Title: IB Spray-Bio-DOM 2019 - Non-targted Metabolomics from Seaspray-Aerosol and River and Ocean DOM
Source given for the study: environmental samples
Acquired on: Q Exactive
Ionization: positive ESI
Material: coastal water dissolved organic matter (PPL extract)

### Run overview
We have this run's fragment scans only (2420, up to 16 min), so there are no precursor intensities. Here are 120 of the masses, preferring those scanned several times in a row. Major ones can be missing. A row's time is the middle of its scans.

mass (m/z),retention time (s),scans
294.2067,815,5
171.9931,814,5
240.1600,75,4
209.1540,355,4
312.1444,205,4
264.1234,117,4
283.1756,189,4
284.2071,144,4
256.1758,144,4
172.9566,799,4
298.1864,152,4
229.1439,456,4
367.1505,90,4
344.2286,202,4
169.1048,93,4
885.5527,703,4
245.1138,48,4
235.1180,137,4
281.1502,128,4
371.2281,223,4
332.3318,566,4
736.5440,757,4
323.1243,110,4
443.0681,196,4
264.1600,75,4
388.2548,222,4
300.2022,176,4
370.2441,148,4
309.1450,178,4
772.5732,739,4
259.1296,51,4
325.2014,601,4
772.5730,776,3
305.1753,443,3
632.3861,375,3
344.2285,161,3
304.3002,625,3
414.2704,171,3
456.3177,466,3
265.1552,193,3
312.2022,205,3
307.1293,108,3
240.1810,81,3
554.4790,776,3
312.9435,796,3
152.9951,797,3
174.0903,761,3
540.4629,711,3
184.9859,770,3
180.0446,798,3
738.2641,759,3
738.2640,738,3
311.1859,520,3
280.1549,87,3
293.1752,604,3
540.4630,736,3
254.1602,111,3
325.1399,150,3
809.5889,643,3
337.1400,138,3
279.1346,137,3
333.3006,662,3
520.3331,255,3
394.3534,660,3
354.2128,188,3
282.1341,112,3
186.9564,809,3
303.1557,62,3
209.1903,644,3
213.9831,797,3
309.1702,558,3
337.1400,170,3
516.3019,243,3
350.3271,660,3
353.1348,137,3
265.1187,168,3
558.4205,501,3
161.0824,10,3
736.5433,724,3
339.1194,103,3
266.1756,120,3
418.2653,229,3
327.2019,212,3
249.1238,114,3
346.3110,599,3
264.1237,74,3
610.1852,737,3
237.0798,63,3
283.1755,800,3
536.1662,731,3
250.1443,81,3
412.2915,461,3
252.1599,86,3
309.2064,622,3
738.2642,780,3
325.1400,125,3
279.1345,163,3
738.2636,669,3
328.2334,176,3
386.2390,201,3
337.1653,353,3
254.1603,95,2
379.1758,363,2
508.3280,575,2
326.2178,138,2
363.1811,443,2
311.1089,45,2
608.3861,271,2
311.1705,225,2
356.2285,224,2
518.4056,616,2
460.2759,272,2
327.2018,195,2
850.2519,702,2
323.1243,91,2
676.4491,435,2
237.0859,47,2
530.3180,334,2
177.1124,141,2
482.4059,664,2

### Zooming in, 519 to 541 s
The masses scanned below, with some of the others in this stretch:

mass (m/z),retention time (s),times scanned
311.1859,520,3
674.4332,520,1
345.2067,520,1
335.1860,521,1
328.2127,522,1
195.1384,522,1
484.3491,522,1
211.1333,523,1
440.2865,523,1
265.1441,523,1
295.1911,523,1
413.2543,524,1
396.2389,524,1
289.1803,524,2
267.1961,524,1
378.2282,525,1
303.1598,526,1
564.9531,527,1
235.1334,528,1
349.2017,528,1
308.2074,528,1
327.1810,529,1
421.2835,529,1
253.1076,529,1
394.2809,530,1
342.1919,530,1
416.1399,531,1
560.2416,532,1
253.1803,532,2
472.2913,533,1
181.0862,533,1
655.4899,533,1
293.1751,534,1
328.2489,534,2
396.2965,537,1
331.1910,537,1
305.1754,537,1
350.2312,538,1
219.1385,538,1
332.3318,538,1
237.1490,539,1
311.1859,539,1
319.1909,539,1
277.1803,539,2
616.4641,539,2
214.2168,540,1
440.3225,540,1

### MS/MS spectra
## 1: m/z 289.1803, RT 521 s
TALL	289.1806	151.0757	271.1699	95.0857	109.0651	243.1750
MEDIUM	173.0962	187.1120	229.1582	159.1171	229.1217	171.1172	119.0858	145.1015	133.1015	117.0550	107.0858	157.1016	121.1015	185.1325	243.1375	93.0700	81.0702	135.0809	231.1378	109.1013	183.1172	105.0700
Ion formula C18H25O3+; adduct and structure open. Estimated probability 1.00.
Fragment ions: 81.0702 = C6H9+; 93.0700 = C7H9+; 95.0857 = C7H11+; 105.0700 = C8H9+; 107.0858 = C8H11+; 109.0651 = C7H9O+; 109.1013 = C8H13+; 117.0550 = C5H9O3+; 119.0858 = C9H11+; 121.1015 = C9H13+; 133.1015 = C10H13+; 135.0809 = C9H11O+; 145.1015 = C11H13+; 151.0757 = C9H11O2+; 157.1016 = C12H13+; 159.1171 = C12H15+; 171.1172 = C13H15+; 173.0962 = C12H13O+; 183.1172 = C14H15+; 185.1325 = C14H17+; 187.1120 = C13H15O+; 229.1582 = C16H21O+ (loss of C2H4O2); 231.1378 = C15H19O2+ (loss of C3H6O); 243.1375 = C16H19O2+ (loss of C2H6O); 243.1750 = C17H23O+ (loss of CH2O2); 271.1699 = C18H23O2+ (loss of H2O); 289.1806 = C18H25O3+ (precursor)

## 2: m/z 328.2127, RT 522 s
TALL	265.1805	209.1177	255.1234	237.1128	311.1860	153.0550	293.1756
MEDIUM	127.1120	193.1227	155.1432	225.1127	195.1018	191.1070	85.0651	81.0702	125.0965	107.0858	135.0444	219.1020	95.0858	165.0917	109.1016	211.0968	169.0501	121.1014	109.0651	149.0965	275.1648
Likely formula C17H26O5 ([M+NH4]+, ion C17H30NO5+). Estimated probability 0.97.
Fragment ions: 81.0702 = C6H9+; 85.0651 = C5H9O+; 95.0858 = C7H11+; 107.0858 = C8H11+; 109.0651 = C7H9O+; 109.1016 = C8H13+; 121.1014 = C9H13+; 125.0965 = C8H13O+; 127.1120 = C8H15O+; 135.0444 = C8H7O2+; 149.0965 = C10H13O+; 153.0550 = C8H9O3+; 155.1432 = C10H19O+; 165.0917 = C10H13O2+; 169.0501 = C8H9O4+; 193.1227 = C12H17O2+; 195.1018 = C11H15O3+; 209.1177 = C12H17O3+; 211.0968 = C11H15O4+; 225.1127 = C12H17O4+; 255.1234 = C13H19O5+ (loss of C4H11N); 265.1805 = C16H25O3+ (loss of CH5NO2); 275.1648 = C17H23O3+ (loss of 2 H2O + NH3); 293.1756 = C17H25O4+ (loss of H2O + NH3); 311.1860 = C17H27O5+ (loss of NH3)

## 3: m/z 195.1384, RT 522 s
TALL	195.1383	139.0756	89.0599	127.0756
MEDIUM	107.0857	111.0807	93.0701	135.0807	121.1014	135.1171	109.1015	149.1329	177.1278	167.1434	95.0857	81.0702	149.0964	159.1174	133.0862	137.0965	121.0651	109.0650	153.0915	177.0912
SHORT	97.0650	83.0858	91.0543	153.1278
Ion formula C12H19O2+; adduct and structure open. Estimated probability 1.00.
Fragment ions: 81.0702 = C6H9+; 83.0858 = C6H11+; 91.0543 = C7H7+; 93.0701 = C7H9+; 95.0857 = C7H11+; 97.0650 = C6H9O+ (loss of C6H10O); 107.0857 = C8H11+ (loss of C4H8O2); 109.0650 = C7H9O+ (loss of C5H10O); 109.1015 = C8H13+ (loss of C4H6O2); 111.0807 = C7H11O+ (loss of C5H8O); 121.0651 = C8H9O+ (loss of C4H10O); 121.1014 = C9H13+ (loss of C3H6O2); 127.0756 = C7H11O2+ (loss of C5H8); 135.0807 = C9H11O+ (loss of C3H8O); 135.1171 = C10H15+ (loss of C2H4O2); 137.0965 = C9H13O+ (loss of C3H6O); 139.0756 = C8H11O2+ (loss of C4H8); 149.0964 = C10H13O+ (loss of C2H6O); 149.1329 = C11H17+ (loss of CH2O2); 153.0915 = C9H13O2+ (loss of C3H6); 153.1278 = C10H17O+ (loss of C2H2O); 159.1174 = C12H15+ (loss of 2 H2O); 167.1434 = C11H19O+ (loss of CO); 177.1278 = C12H17O+ (loss of H2O); 195.1383 = C12H19O2+ (precursor)

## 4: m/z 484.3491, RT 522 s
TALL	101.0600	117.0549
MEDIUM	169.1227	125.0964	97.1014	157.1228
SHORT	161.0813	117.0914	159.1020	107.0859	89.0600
Formula candidates: C23H50NO9+ 0.57. The first would be C23H46O9 as [M+NH4]+. Under C23H50NO9+: fragments: 169.1227 C10H17O2+, 157.1228 C9H17O2+, 125.0964 C8H13O+, 117.0549 C5H9O3+, 101.0600 C5H9O2+, 97.1014 C7H13+. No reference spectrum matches.

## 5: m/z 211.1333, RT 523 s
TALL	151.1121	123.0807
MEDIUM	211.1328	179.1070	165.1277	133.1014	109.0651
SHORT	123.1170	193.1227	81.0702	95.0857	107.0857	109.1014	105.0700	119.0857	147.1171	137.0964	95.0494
Likely formula C12H18O3 ([M+H]+, ion C12H19O3+). Estimated probability 0.91.
Fragment ions: 81.0702 = C6H9+; 95.0857 = C7H11+; 109.0651 = C7H9O+; 123.0807 = C8H11O+ (loss of C4H8O2); 123.1170 = C9H15+ (loss of C3H4O3); 133.1014 = C10H13+ (loss of C2H6O3); 151.1121 = C10H15O+ (loss of C2H4O2); 165.1277 = C11H17O+ (loss of CH2O2); 179.1070 = C11H15O2+ (loss of CH4O); 193.1227 = C12H17O2+ (loss of H2O); 211.1328 = C12H19O3+ (precursor)
Chance of each structure for C12H18O3 [M+H]+: Jasmonic acid, CCC=CCC1C(=O)CCC1CC(=O)O 21%; CCCc1oc(CCC(=O)O)c(C)c1C (in silico) 9%; something else 70%

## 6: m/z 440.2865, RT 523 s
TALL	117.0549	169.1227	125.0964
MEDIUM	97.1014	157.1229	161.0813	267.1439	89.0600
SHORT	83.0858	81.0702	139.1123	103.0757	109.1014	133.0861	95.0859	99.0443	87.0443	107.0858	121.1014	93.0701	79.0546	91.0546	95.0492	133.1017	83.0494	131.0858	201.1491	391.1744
Likely formula C20H38O9 ([M+NH4]+, ion C20H42NO9+). Estimated probability 0.96.
Fragment ions: 81.0702 = C6H9+; 83.0858 = C6H11+; 89.0600 = C4H9O2+; 97.1014 = C7H13+; 103.0757 = C5H11O2+; 117.0549 = C5H9O3+; 125.0964 = C8H13O+; 139.1123 = C9H15O+; 157.1229 = C9H17O2+; 161.0813 = C7H13O4+; 169.1227 = C10H17O2+; 267.1439 = C11H23O7+

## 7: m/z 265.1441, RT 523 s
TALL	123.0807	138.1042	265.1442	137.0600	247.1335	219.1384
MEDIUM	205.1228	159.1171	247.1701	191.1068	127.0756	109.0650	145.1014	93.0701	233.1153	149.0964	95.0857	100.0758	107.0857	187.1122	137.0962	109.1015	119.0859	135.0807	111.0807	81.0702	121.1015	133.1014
Ion formula C15H21O4+; adduct and structure open. Estimated probability 1.00.
Fragment ions: 81.0702 = C6H9+; 93.0701 = C7H9+; 95.0857 = C7H11+; 107.0857 = C8H11+; 109.0650 = C7H9O+; 109.1015 = C8H13+; 111.0807 = C7H11O+; 119.0859 = C9H11+; 121.1015 = C9H13+; 123.0807 = C8H11O+; 127.0756 = C7H11O2+; 133.1014 = C10H13+; 135.0807 = C9H11O+; 137.0600 = C8H9O2+; 137.0962 = C9H13O+; 145.1014 = C11H13+; 149.0964 = C10H13O+; 159.1171 = C12H15+; 187.1122 = C13H15O+ (loss of C2H6O3); 191.1068 = C12H15O2+ (loss of C3H6O2); 205.1228 = C13H17O2+ (loss of C2H4O2); 219.1384 = C14H19O2+ (loss of CH2O2); 247.1335 = C15H19O3+ (loss of H2O); 265.1442 = C15H21O4+ (precursor)

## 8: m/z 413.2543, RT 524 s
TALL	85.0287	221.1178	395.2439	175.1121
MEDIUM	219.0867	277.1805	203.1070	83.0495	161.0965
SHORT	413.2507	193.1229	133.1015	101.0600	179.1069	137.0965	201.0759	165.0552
Best ion formula, uncertain: C22H37O7+. Estimated probability 0.80.
Fragment ions: 83.0495 = C5H7O+; 85.0287 = C4H5O2+; 161.0965 = C11H13O+; 175.1121 = C12H15O+; 193.1229 = C12H17O2+; 203.1070 = C13H15O2+; 219.0867 = C9H15O6+; 221.1178 = C13H17O3+; 277.1805 = C17H25O3+; 395.2439 = C22H35O6+ (loss of H2O); 413.2507 = C22H37O7+ (precursor)

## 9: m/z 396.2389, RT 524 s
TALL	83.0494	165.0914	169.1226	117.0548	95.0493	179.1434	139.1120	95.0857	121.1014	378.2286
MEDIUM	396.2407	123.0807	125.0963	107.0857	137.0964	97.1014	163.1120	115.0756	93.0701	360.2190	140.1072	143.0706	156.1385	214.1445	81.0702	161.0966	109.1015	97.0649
Ion formula C21H34NO6+; adduct and structure open. Estimated probability 0.97.
Fragment ions: 81.0702 = C6H9+; 83.0494 = C5H7O+; 93.0701 = C7H9+; 95.0493 = C6H7O+; 95.0857 = C7H11+; 97.0649 = C6H9O+; 97.1014 = C7H13+; 107.0857 = C8H11+; 109.1015 = C8H13+; 115.0756 = C6H11O2+; 117.0548 = C5H9O3+; 121.1014 = C9H13+; 123.0807 = C8H11O+; 125.0963 = C8H13O+; 137.0964 = C9H13O+; 139.1120 = C9H15O+; 140.1072 = C8H14NO+; 143.0706 = C7H11O3+; 156.1385 = C9H18NO+; 161.0966 = C11H13O+; 163.1120 = C11H15O+; 165.0914 = C10H13O2+; 169.1226 = C10H17O2+; 179.1434 = C12H19O+; 214.1445 = C11H20NO3+; 378.2286 = C21H32NO5+ (loss of H2O); 396.2407 = C21H34NO6+ (precursor)

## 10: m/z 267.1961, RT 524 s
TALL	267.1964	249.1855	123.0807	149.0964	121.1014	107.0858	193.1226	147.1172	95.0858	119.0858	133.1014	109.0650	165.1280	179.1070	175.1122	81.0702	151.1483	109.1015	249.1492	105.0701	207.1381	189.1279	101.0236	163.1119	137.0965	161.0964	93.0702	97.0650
Ion formula C16H27O3+; adduct and structure open. Estimated probability 1.00.
Fragment ions: 81.0702 = C6H9+; 93.0702 = C7H9+; 95.0858 = C7H11+; 97.0650 = C6H9O+; 101.0236 = C4H5O3+; 105.0701 = C8H9+; 107.0858 = C8H11+; 109.0650 = C7H9O+; 109.1015 = C8H13+; 119.0858 = C9H11+; 121.1014 = C9H13+; 123.0807 = C8H11O+; 133.1014 = C10H13+; 137.0965 = C9H13O+; 147.1172 = C11H15+; 149.0964 = C10H13O+; 151.1483 = C11H19+; 163.1119 = C11H15O+; 165.1280 = C11H17O+; 179.1070 = C11H15O2+ (loss of C5H12O); 189.1279 = C13H17O+; 193.1226 = C12H17O2+ (loss of C4H10O); 207.1381 = C13H19O2+ (loss of C3H8O); 249.1855 = C16H25O2+ (loss of H2O); 267.1964 = C16H27O3+ (precursor)

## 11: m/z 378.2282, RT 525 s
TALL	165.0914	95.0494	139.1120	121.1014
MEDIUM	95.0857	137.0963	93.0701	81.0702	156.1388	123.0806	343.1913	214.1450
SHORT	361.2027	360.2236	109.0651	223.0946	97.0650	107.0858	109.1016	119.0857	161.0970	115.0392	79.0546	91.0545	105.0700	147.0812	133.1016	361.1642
Ion formula C21H32NO5+; adduct and structure open. Estimated probability 1.00.
Fragment ions: 81.0702 = C6H9+; 93.0701 = C7H9+; 95.0494 = C6H7O+; 95.0857 = C7H11+; 109.0651 = C7H9O+; 121.1014 = C9H13+; 123.0806 = C8H11O+; 137.0963 = C9H13O+; 139.1120 = C9H15O+; 156.1388 = C9H18NO+; 165.0914 = C10H13O2+; 214.1450 = C11H20NO3+; 343.1913 = C21H27O4+ (loss of H2O + NH3); 361.2027 = C21H29O5+ (loss of NH3)

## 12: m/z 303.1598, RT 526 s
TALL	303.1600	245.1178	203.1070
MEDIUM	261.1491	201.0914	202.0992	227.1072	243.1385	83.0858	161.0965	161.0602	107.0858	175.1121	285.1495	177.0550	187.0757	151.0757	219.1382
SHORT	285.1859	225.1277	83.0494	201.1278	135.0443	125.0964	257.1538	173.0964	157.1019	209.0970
Ion formula C18H23O4+; adduct and structure open. Estimated probability 1.00.
Fragment ions: 83.0494 = C5H7O+; 83.0858 = C6H11+; 107.0858 = C8H11+; 125.0964 = C8H13O+; 135.0443 = C8H7O2+; 151.0757 = C9H11O2+; 157.1019 = C12H13+; 161.0602 = C10H9O2+; 161.0965 = C11H13O+; 173.0964 = C12H13O+; 175.1121 = C12H15O+; 177.0550 = C10H9O3+; 187.0757 = C12H11O2+; 201.0914 = C13H13O2+; 201.1278 = C14H17O+; 202.0992 = C13H14O2+•; 203.1070 = C13H15O2+; 209.0970 = C15H13O+; 219.1382 = C14H19O2+ (loss of C4H4O2); 225.1277 = C16H17O+ (loss of C2H6O3); 227.1072 = C15H15O2+ (loss of C3H8O2); 243.1385 = C16H19O2+ (loss of C2H4O2); 245.1178 = C15H17O3+ (loss of C3H6O); 257.1538 = C17H21O2+ (loss of CH2O2); 261.1491 = C16H21O3+ (loss of C2H2O); 285.1495 = C18H21O3+ (loss of H2O); 303.1600 = C18H23O4+ (precursor)

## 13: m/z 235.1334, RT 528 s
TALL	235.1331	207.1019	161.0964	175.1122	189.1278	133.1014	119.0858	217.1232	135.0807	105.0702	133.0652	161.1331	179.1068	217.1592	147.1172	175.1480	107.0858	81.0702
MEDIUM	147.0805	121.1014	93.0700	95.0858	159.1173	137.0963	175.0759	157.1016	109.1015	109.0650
Ion formula C14H19O3+; adduct and structure open. Estimated probability 0.99.
Fragment ions: 81.0702 = C6H9+; 93.0700 = C7H9+; 95.0858 = C7H11+; 105.0702 = C8H9+; 107.0858 = C8H11+; 109.0650 = C7H9O+; 109.1015 = C8H13+; 119.0858 = C9H11+; 121.1014 = C9H13+; 133.0652 = C9H9O+; 133.1014 = C10H13+; 135.0807 = C9H11O+; 137.0963 = C9H13O+ (loss of C5H6O2); 147.0805 = C10H11O+ (loss of C4H8O2); 147.1172 = C11H15+ (loss of C3H4O3); 157.1016 = C12H13+ (loss of C2H6O3); 159.1173 = C12H15+ (loss of C2H4O3); 161.0964 = C11H13O+ (loss of C3H6O2); 161.1331 = C12H17+ (loss of C2H2O3); 175.0759 = C11H11O2+ (loss of C3H8O); 175.1122 = C12H15O+ (loss of C2H4O2); 179.1068 = C11H15O2+ (loss of C3H4O); 189.1278 = C13H17O+ (loss of CH2O2); 207.1019 = C12H15O3+ (loss of C2H4); 217.1232 = C14H17O2+ (loss of H2O); 235.1331 = C14H19O3+ (precursor)

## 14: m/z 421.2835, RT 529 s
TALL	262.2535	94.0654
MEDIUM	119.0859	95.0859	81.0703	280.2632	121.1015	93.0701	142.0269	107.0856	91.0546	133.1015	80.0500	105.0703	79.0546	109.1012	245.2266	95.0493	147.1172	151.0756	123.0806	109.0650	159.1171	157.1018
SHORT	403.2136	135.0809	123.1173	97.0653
Likely formula C20H41N2O5P ([M+H]+, ion C20H42N2O5P+). Estimated probability 0.94. Likely class: Organic phosphoric acids and derivatives.
Fragment ions: 79.0546 = C6H7+; 80.0500 = C5H6N+; 81.0703 = C6H9+; 91.0546 = C7H7+; 93.0701 = C7H9+; 94.0654 = C6H8N+; 95.0493 = C6H7O+; 95.0859 = C7H11+; 97.0653 = C6H9O+; 105.0703 = C8H9+; 107.0856 = C8H11+; 109.0650 = C7H9O+; 109.1012 = C8H13+; 119.0859 = C9H11+; 121.1015 = C9H13+; 123.0806 = C8H11O+; 123.1173 = C9H15+; 133.1015 = C10H13+; 135.0809 = C9H11O+; 142.0269 = C2H9NO4P+; 147.1172 = C11H15+; 151.0756 = C9H11O2+; 157.1018 = C12H13+; 159.1171 = C12H15+; 245.2266 = C18H29+; 262.2535 = C18H32N+; 280.2632 = C18H34NO+
Chance of each structure for C20H41N2O5P [M+H]+: CCCCCCCCCC=CCCC=CC(O)C(N)COP(=O)(O)OCCN (in silico) 16%; something else 84%

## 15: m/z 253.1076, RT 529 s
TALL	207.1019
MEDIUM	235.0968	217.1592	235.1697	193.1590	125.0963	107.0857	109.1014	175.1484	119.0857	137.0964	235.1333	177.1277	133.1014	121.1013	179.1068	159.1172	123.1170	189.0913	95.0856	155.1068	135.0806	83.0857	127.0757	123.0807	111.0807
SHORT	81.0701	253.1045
Ion formula C13H17O5+; adduct and structure open. Estimated probability 1.00.
Fragment ions: 81.0701 = C6H9+; 83.0857 = C6H11+; 95.0856 = C7H11+; 107.0857 = C8H11+; 109.1014 = C8H13+; 111.0807 = C7H11O+; 119.0857 = C9H11+; 121.1013 = C9H13+; 123.0807 = C8H11O+; 123.1170 = C9H15+; 125.0963 = C8H13O+; 127.0757 = C7H11O2+; 133.1014 = C10H13+; 135.0806 = C9H11O+; 137.0964 = C9H13O+; 155.1068 = C9H15O2+ (loss of C4H2O3); 179.1068 = C11H15O2+ (loss of C2H2O3); 189.0913 = C12H13O2+ (loss of CH2O2 + H2O); 207.1019 = C12H15O3+ (loss of CH2O2); 235.0968 = C13H15O4+ (loss of H2O); 253.1045 = C13H17O5+ (precursor)

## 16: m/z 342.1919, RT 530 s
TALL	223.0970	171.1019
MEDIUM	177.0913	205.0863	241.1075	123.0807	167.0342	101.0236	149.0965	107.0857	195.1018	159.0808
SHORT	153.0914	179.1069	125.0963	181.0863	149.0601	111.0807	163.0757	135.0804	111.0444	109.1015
Likely formula C17H24O6 ([M+NH4]+, ion C17H28NO6+). Estimated probability 0.90.
Fragment ions: 101.0236 = C4H5O3+; 107.0857 = C8H11+; 123.0807 = C8H11O+; 149.0965 = C10H13O+; 153.0914 = C9H13O2+; 159.0808 = C11H11O+; 167.0342 = C8H7O4+; 171.1019 = C9H15O3+; 177.0913 = C11H13O2+; 179.1069 = C11H15O2+; 195.1018 = C11H15O3+; 223.0970 = C12H15O4+; 241.1075 = C12H17O5+

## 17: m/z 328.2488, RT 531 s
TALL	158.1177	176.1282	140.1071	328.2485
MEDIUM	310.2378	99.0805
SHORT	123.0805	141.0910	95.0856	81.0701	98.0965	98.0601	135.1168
[M+H]+ of C18H33NO4; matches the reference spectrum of CC(C)CC1NC(=O)CCCCCCCC(C)OC(=O)CC1O. Isomers are not excluded.
Fragment ions: 123.0805 = C8H11O+; 135.1168 = C10H15+; 140.1071 = C8H14NO+; 158.1177 = C8H16NO2+; 176.1282 = C8H18NO3+; 310.2378 = C18H32NO3+ (loss of H2O); 328.2485 = C18H34NO4+ (precursor)

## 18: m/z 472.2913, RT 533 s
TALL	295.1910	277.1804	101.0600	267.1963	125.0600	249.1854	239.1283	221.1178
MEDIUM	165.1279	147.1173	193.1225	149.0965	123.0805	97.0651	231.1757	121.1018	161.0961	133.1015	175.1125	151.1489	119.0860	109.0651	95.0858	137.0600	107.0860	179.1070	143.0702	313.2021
Likely formula C24H38O8 ([M+NH4]+, ion C24H42NO8+). Estimated probability 0.93.
Fragment ions: 95.0858 = C7H11+; 97.0651 = C6H9O+; 101.0600 = C5H9O2+; 107.0860 = C8H11+; 109.0651 = C7H9O+; 119.0860 = C9H11+; 121.1018 = C9H13+; 123.0805 = C8H11O+; 125.0600 = C7H9O2+; 133.1015 = C10H13+; 137.0600 = C8H9O2+; 143.0702 = C7H11O3+; 147.1173 = C11H15+; 149.0965 = C10H13O+; 151.1489 = C11H19+; 161.0961 = C11H13O+; 165.1279 = C11H17O+; 175.1125 = C12H15O+; 179.1070 = C11H15O2+; 193.1225 = C12H17O2+; 221.1178 = C13H17O3+; 231.1757 = C16H23O+; 239.1283 = C13H19O4+; 249.1854 = C16H25O2+; 267.1963 = C16H27O3+; 277.1804 = C17H25O3+; 295.1910 = C17H27O4+; 313.2021 = C17H29O5+

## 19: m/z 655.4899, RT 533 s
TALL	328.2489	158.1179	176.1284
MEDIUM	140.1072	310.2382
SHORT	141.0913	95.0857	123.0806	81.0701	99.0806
Comes out with scan 17, and together they fit one molecule, C18H33NO4, as [M+H]+ there and [2M+H]+ here. The ion is then C36H67N2O8+.
Fragment ions: 140.1072 = C8H14NO+; 158.1179 = C8H16NO2+; 176.1284 = C8H18NO3+; 310.2382 = C18H32NO3+; 328.2489 = C18H34NO4+

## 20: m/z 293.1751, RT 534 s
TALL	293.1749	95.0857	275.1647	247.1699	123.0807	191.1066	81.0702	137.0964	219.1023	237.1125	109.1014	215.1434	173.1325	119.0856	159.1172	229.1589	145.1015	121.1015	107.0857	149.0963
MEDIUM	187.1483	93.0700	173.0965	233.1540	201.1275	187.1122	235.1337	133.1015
Level 3: related to the [M+H]+ ion of Damsin, C=C1C(=O)OC2C1CCC(C)C1CCC(=O)C12C, with +C2H4O (+44.0262 Da). Formula C17H24O4, [M+H]+. The formula is firmer than the structure.
Fragment ions: 81.0702 = C6H9+; 93.0700 = C7H9+; 95.0857 = C7H11+; 107.0857 = C8H11+; 119.0856 = C9H11+; 121.1015 = C9H13+; 123.0807 = C8H11O+; 133.1015 = C10H13+; 137.0964 = C9H13O+; 145.1015 = C11H13+; 149.0963 = C10H13O+; 159.1172 = C12H15+; 173.0965 = C12H13O+; 187.1122 = C13H15O+; 187.1483 = C14H19+; 191.1066 = C12H15O2+; 201.1275 = C14H17O+ (loss of C3H8O3); 215.1434 = C15H19O+ (loss of C2H6O3); 219.1023 = C13H15O3+ (loss of C4H10O); 229.1589 = C16H21O+ (loss of CH2O2 + H2O); 233.1540 = C15H21O2+ (loss of C2H4O2); 235.1337 = C14H19O3+ (loss of C3H6O); 247.1699 = C16H23O2+ (loss of CH2O2); 275.1647 = C17H23O3+ (loss of H2O); 293.1749 = C17H25O4+ (precursor)

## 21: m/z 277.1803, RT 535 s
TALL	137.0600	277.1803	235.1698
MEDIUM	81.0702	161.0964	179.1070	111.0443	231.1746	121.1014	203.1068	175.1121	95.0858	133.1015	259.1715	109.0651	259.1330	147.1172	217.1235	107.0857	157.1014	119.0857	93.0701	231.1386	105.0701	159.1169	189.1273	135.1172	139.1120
Ion formula C17H25O3+; adduct and structure open. Estimated probability 1.00.
Fragment ions: 81.0702 = C6H9+; 93.0701 = C7H9+; 95.0858 = C7H11+; 105.0701 = C8H9+; 107.0857 = C8H11+; 109.0651 = C7H9O+; 111.0443 = C6H7O2+; 119.0857 = C9H11+; 121.1014 = C9H13+; 133.1015 = C10H13+; 135.1172 = C10H15+; 137.0600 = C8H9O2+; 139.1120 = C9H15O+; 147.1172 = C11H15+; 157.1014 = C12H13+; 159.1169 = C12H15+; 161.0964 = C11H13O+; 175.1121 = C12H15O+; 179.1070 = C11H15O2+ (loss of C6H10O); 189.1273 = C13H17O+ (loss of C4H8O2); 203.1068 = C13H15O2+ (loss of C4H10O); 217.1235 = C14H17O2+ (loss of C3H8O); 231.1386 = C15H19O2+ (loss of C2H6O); 231.1746 = C16H23O+ (loss of CH2O2); 235.1698 = C15H23O2+ (loss of C2H2O); 277.1803 = C17H25O3+ (precursor)

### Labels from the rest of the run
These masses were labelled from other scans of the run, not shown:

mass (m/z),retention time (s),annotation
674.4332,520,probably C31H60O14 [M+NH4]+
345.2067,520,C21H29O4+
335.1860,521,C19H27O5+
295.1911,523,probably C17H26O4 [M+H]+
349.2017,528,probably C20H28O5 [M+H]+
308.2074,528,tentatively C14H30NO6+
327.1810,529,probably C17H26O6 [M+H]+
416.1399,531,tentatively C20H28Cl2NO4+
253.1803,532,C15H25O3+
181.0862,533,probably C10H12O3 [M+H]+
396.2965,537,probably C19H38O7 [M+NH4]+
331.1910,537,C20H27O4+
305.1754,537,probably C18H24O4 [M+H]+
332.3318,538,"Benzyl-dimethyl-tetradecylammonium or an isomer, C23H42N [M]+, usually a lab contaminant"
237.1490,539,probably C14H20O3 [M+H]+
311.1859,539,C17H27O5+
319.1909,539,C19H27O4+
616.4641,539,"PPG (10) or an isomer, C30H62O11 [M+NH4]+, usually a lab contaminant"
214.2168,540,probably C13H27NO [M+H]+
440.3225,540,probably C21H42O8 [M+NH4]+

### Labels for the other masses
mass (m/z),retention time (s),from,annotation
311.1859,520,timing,probably [M+H]+ of the molecule that gives 328.2127 (C17H26O5)
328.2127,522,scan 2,probably C17H26O5 [M+NH4]+
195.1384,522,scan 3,C12H19O2+
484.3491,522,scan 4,unlabelled
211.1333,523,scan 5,probably C12H18O3 [M+H]+
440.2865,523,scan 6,probably C20H38O9 [M+NH4]+
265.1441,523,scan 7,C15H21O4+
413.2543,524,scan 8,tentatively C22H37O7+
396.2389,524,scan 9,C21H34NO6+
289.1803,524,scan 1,C18H25O3+
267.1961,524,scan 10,C16H27O3+
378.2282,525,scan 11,C21H32NO5+
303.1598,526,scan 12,C18H23O4+
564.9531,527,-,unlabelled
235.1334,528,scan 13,C14H19O3+
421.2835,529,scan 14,probably C20H41N2O5P [M+H]+
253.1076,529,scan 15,C13H17O5+
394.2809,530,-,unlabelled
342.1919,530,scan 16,probably C17H24O6 [M+NH4]+
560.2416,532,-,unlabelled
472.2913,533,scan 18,probably C24H38O8 [M+NH4]+
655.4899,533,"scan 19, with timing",probably [2M+H]+ of the molecule that gives 328.2489 (putatively CC(C)CC1NC(=O)CCCCCCCC(C)OC(=O)CC1O)
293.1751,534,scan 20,probably C17H24O4 [M+H]+
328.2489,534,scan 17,"putatively CC(C)CC1NC(=O)CCCCCCCC(C)OC(=O)CC1O, C18H33NO4 [M+H]+"
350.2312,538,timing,probably [M+Na]+ of the molecule that gives 328.2489 (putatively CC(C)CC1NC(=O)CCCCCCCC(C)OC(=O)CC1O)
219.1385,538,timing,probably [M+H-H2O]+ of the molecule that gives 237.1490 (C14H20O3)
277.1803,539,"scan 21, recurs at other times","C17H25O3+ (perhaps background, or a peak's tail)"

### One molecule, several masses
- At 522 s, 2 masses probably come from one molecule, C17H26O5: 328.2127 [M+NH4]+ and 311.1859 [M+H]+.
- At 534 s, 3 masses probably come from one molecule, putatively CC(C)CC1NC(=O)CCCCCCCC(C)OC(=O)CC1O (C18H33NO4): 328.2489 [M+H]+, 350.2312 [M+Na]+ and 655.4899 [2M+H]+.
- At 539 s, 2 masses probably come from one molecule, C14H20O3: 237.1490 [M+H]+ and 219.1385 [M+H-H2O]+.